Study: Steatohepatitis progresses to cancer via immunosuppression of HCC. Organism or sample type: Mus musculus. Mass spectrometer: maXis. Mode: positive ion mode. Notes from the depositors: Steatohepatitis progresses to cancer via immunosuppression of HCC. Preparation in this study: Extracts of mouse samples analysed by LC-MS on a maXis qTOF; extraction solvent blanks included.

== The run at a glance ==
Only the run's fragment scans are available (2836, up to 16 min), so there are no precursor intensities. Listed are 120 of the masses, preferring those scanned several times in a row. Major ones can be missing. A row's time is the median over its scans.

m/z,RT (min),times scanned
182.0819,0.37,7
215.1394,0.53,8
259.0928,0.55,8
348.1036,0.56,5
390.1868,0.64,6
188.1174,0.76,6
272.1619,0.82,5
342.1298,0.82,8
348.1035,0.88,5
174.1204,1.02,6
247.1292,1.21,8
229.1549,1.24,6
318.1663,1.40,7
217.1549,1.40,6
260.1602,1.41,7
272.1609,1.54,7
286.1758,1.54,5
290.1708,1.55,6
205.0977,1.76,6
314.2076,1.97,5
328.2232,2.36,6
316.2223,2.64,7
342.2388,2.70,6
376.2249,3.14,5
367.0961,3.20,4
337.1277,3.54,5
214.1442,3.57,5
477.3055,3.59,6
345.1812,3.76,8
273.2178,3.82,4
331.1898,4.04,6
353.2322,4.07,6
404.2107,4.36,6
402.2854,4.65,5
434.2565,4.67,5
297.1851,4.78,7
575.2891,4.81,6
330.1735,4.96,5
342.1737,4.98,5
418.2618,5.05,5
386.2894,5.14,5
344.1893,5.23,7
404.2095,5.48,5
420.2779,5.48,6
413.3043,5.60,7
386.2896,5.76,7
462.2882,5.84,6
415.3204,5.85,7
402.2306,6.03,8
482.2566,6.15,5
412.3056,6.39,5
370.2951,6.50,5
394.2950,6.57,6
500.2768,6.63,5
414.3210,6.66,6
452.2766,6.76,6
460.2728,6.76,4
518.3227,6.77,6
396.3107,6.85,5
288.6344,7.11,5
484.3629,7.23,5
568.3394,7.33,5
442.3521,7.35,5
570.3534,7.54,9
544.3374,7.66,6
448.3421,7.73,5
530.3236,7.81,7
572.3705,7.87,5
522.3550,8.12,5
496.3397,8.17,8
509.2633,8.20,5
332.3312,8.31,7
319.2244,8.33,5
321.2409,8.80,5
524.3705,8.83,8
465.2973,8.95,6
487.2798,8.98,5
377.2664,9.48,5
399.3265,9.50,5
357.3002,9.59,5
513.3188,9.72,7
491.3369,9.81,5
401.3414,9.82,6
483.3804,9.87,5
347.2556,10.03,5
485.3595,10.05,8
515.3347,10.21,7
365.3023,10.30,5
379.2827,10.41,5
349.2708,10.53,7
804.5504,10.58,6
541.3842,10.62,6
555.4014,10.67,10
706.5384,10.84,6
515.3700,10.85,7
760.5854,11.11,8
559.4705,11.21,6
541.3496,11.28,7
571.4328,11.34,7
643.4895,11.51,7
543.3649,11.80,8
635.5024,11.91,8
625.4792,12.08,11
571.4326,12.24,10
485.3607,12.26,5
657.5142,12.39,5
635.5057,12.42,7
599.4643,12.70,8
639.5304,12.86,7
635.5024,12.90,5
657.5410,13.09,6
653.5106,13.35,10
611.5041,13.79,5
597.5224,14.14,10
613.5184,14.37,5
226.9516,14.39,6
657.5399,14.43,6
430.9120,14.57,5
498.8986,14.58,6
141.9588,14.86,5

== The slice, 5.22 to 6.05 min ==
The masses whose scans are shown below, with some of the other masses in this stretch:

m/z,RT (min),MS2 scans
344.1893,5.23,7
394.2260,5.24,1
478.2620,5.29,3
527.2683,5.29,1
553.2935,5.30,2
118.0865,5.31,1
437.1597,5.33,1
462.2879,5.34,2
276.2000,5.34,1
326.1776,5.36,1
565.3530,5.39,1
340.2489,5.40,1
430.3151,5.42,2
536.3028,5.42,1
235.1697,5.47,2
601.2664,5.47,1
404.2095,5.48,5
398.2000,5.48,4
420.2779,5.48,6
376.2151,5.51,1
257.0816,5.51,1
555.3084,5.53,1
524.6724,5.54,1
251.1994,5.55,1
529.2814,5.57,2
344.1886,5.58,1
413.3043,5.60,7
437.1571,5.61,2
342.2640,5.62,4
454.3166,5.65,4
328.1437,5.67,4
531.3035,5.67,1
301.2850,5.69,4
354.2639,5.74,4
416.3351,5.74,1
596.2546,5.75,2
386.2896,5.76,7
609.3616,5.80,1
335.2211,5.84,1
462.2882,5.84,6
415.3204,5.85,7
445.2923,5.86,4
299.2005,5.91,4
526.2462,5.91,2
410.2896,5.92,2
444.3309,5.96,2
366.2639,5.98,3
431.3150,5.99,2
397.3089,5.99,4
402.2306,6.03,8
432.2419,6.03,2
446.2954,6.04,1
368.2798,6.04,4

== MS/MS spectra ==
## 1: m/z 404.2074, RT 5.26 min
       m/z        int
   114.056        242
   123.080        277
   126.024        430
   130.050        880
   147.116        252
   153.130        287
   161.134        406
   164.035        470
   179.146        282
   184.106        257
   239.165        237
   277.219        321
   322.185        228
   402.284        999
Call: Ion formula probably C19H34NO6S+. This scan alone may not settle the call.

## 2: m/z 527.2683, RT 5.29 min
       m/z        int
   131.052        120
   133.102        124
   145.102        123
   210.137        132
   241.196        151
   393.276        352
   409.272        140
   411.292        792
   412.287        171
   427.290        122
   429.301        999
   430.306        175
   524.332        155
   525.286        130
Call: Ion formula probably C27H43O8S+.

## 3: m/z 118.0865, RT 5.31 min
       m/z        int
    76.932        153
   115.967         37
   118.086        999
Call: Ion formula probably C5H12NO2+. This scan alone may not settle the call.

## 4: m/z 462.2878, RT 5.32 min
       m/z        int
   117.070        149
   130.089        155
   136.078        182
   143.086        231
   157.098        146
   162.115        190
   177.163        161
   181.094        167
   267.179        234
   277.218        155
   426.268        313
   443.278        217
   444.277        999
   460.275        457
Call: Losses from the precursor: H2O to 444.277, 2 H2O to 426.268. Fragments with one fitting formula: 143.086 C11H11+, 117.070 C9H9+.

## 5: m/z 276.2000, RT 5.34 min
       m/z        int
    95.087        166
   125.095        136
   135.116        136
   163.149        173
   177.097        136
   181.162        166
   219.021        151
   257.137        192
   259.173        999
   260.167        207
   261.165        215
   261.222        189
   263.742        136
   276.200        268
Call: Losses from the precursor: NH3 to 259.173.

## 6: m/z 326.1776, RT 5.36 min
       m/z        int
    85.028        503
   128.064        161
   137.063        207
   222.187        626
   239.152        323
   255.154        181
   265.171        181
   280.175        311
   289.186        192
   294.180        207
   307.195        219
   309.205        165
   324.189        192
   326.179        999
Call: Ion formula probably C17H28NO3S+. Another ion of the same compound would help confirm this.

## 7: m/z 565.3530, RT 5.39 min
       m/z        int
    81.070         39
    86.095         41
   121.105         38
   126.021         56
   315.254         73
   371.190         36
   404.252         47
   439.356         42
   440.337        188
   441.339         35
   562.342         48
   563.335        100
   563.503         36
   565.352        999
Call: Likely formula C27H52N2O8S ([M+H]+, ion C27H53N2O8S+). This scan alone may not settle the call. (p = 0.83).
Fragment ions:
- m/z 565.352 precursor
- m/z 440.337 C25H46NO5+
- m/z 315.254 C18H35O4+
- m/z 126.021 C2H8NO3S+
- m/z 81.070 C6H9+
Structure candidates for C27H52N2O8S [M+H]+, most likely first:
- C[N+](C)(C)CC(CC(=O)[O-])OC(=O)CCCCCCCCCCCCCCCCC(=O)NCCS(=O)(=O)O (in silico), p=18%
- none of these, p=82%

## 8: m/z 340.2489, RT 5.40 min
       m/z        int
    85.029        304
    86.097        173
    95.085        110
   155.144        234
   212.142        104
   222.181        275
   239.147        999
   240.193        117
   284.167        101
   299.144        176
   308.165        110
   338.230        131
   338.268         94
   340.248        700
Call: Ion formula probably C19H34NO4+.

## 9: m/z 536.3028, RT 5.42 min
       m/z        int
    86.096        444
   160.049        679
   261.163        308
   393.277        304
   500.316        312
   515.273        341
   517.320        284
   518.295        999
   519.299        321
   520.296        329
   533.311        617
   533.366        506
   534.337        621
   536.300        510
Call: Fragments with one fitting formula: 86.096 C5H12N+.

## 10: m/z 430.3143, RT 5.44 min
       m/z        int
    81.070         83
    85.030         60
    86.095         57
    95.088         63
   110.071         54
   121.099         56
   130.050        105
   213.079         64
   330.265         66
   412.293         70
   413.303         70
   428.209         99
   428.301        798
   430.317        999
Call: Fragments with one fitting formula: 130.050 C5H8NO3+, 110.071 C5H8N3+, 81.070 C6H9+. Candidate ion formulas, none certain: C23H44NO6+, score 0.10.

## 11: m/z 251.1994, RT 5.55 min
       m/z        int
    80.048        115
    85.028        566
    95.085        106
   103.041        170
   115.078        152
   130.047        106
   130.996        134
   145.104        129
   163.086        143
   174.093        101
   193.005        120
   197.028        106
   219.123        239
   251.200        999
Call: Fragments with one fitting formula: 95.085 C7H11+, 85.028 C4H5O2+.

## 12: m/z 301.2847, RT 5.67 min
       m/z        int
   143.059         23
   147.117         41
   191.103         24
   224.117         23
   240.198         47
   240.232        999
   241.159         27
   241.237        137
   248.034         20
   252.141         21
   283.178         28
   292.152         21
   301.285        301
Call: [M+H]+ of C17H36N2O2; probably lauramidopropyl dimethylamine oxide, CCCCCCCCCCCC(=O)NCCC[N+](C)(C)[O-] or a near isomer. This scan alone may not settle the call. (p = 0.71).
Fragment ions:
- m/z 301.285 precursor
- m/z 240.232 C15H30NO+ (loss of C2H7NO)
- m/z 147.117 C11H15+

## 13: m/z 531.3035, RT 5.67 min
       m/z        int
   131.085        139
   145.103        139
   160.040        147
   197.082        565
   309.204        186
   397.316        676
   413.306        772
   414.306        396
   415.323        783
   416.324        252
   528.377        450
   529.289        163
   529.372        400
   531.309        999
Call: Fragments with one fitting formula: 131.085 C10H11+.

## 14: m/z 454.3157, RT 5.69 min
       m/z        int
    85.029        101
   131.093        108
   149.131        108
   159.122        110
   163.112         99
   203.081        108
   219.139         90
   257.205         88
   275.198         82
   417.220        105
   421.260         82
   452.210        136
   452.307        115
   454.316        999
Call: Ion formula probably C25H44NO6+.

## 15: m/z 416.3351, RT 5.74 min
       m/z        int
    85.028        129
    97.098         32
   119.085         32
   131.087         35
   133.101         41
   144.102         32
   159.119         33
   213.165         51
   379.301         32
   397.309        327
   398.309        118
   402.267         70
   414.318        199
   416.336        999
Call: Fragments with one fitting formula: 144.102 C7H14NO2+, 133.101 C10H13+, 119.085 C9H11+, 85.028 C4H5O2+.

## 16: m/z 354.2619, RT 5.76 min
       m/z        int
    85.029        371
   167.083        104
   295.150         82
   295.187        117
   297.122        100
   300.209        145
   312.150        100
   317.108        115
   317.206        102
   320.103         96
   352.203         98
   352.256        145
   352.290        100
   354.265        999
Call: Ion formula probably C20H36NO4+. This scan alone may not settle the call.

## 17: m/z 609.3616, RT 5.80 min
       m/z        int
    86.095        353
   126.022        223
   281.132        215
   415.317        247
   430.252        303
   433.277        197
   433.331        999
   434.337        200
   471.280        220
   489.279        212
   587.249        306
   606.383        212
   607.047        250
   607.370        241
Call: Losses from the precursor: C6H8O6 to 433.331.

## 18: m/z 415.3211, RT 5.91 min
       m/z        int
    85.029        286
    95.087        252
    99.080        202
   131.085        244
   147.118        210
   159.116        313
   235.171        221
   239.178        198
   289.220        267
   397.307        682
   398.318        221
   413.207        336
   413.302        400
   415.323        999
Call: Fragments with one fitting formula: 159.116 C12H15+, 131.085 C10H11+, 85.029 C4H5O2+.

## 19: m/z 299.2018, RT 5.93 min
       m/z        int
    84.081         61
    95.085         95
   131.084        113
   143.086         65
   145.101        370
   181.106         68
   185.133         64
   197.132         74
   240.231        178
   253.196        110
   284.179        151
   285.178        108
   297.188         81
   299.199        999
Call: Losses from the precursor: CH2O2 to 253.196. Fragments with one fitting formula: 145.101 C11H13+, 143.086 C11H11+, 95.085 C7H11+, 84.081 C5H10N+.

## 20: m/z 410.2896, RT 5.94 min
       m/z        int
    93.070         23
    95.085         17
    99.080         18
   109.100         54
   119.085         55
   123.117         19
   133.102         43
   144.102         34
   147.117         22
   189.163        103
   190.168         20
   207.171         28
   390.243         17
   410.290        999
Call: Likely formula C23H39NO5 ([M+H]+, ion C23H40NO5+). (p = 0.79).
Fragment ions:
- m/z 410.290 precursor
- m/z 189.163 C14H21+
- m/z 147.117 C11H15+
- m/z 144.102 C7H14NO2+
- m/z 123.117 C9H15+
- m/z 119.085 C9H11+
- m/z 99.080 C6H11O+
- m/z 95.085 C7H11+
- m/z 93.070 C7H9+

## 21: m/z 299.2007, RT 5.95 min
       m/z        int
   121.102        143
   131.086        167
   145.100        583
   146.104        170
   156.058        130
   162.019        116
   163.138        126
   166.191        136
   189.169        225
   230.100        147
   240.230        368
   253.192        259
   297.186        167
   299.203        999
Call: Fragments with one fitting formula: 121.102 C9H13+.

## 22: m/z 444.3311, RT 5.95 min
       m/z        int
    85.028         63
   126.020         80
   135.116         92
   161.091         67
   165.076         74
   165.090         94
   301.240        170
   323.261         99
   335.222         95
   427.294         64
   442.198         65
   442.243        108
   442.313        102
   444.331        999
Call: Fragments with one fitting formula: 135.116 C10H15+, 85.028 C4H5O2+.

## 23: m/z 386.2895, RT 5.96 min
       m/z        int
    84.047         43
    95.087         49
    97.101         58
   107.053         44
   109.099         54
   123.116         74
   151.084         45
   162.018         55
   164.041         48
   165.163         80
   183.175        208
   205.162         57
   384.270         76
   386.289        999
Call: Ion formula probably C21H40NO5+.

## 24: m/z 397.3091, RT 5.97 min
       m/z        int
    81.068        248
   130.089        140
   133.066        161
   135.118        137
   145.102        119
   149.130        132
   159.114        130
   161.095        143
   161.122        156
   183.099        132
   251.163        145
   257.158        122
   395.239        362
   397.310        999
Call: Ion formula probably C27H41O2+. This scan alone may not settle the call.

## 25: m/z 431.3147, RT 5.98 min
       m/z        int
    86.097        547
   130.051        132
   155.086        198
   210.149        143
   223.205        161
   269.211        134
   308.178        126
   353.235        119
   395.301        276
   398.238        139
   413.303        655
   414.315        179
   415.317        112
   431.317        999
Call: Losses from the precursor: H2O to 413.303. Fragments with one fitting formula: 155.086 C12H11+, 86.097 C5H12N+.

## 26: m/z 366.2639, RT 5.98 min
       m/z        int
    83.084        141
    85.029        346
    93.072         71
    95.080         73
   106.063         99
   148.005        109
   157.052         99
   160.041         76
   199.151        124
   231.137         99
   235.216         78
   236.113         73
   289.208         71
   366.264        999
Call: Ion formula probably C21H36NO4+.

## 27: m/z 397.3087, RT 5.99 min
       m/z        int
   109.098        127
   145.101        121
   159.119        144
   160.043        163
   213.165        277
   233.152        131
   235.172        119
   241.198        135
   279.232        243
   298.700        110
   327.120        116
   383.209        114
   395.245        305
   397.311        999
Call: Ion formula probably C27H41O2+. This scan alone may not settle the call.

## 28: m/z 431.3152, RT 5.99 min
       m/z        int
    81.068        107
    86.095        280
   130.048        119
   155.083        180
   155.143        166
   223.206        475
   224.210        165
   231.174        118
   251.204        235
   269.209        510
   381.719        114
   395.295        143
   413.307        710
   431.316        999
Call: Losses from the precursor: 2 H2O to 395.295. Fragments with one fitting formula: 155.143 C10H19O+.

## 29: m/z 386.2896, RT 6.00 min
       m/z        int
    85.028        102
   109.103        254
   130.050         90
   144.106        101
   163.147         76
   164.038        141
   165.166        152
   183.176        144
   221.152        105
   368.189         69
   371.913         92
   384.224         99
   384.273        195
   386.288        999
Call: Ion formula probably C21H40NO5+.

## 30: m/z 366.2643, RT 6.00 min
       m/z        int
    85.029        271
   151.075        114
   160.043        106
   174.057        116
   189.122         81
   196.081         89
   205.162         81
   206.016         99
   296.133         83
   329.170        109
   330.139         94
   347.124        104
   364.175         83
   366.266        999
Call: Fragments with one fitting formula: 85.029 C4H5O2+.

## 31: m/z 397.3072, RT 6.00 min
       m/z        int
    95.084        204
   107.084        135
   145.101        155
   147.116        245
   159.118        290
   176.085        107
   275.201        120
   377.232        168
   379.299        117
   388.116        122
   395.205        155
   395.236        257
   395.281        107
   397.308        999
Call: Ion formula probably C22H41N2O4+. This scan alone may not settle the call.

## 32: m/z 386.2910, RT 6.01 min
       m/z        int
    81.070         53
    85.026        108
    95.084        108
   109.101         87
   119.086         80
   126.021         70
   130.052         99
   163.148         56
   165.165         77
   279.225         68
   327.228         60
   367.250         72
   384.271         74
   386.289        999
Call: Ion formula probably C21H40NO5+. This scan alone may not settle the call.

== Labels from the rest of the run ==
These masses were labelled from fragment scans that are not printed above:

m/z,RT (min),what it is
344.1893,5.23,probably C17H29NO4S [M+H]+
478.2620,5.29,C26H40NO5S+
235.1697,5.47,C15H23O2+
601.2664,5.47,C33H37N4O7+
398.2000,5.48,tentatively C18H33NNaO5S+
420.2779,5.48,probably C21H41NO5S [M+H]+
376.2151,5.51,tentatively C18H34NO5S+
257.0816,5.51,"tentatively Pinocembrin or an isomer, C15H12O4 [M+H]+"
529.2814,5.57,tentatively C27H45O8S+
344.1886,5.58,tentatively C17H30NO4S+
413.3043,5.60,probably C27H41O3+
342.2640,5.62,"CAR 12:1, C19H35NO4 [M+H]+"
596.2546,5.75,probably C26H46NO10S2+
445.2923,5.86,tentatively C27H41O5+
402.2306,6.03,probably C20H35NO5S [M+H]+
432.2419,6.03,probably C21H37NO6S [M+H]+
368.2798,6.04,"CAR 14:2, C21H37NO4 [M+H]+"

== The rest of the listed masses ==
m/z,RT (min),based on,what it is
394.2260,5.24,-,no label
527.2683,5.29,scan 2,tentatively C27H43O8S+
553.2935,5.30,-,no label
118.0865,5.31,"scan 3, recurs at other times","tentatively C5H12NO2+ (perhaps background, or a peak's tail)"
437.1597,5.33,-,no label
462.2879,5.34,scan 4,no label
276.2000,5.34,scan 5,no label
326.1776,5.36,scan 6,tentatively C17H28NO3S+
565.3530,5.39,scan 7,probably C27H52N2O8S [M+H]+
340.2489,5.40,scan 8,tentatively C19H34NO4+
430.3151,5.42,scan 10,no label
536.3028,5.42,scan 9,no label
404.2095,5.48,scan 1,tentatively C19H34NO6S+
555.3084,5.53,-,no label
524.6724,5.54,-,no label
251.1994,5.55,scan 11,no label
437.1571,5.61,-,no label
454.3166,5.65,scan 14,tentatively C25H44NO6+
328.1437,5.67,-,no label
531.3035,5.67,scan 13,no label
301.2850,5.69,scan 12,"likely lauramidopropyl dimethylamine oxide or an isomer, C17H36N2O2 [M+H]+, usually a lab contaminant"
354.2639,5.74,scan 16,tentatively C20H36NO4+
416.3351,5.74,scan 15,no label
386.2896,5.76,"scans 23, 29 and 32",tentatively C21H40NO5+
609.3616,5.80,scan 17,no label
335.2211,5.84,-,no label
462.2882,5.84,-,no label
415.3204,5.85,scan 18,no label
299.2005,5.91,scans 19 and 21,no label
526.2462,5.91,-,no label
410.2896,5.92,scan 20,probably C23H39NO5 [M+H]+
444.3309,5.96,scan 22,no label
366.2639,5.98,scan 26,tentatively C21H36NO4+
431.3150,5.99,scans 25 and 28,no label
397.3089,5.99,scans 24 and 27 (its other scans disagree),tentatively C27H41O2+
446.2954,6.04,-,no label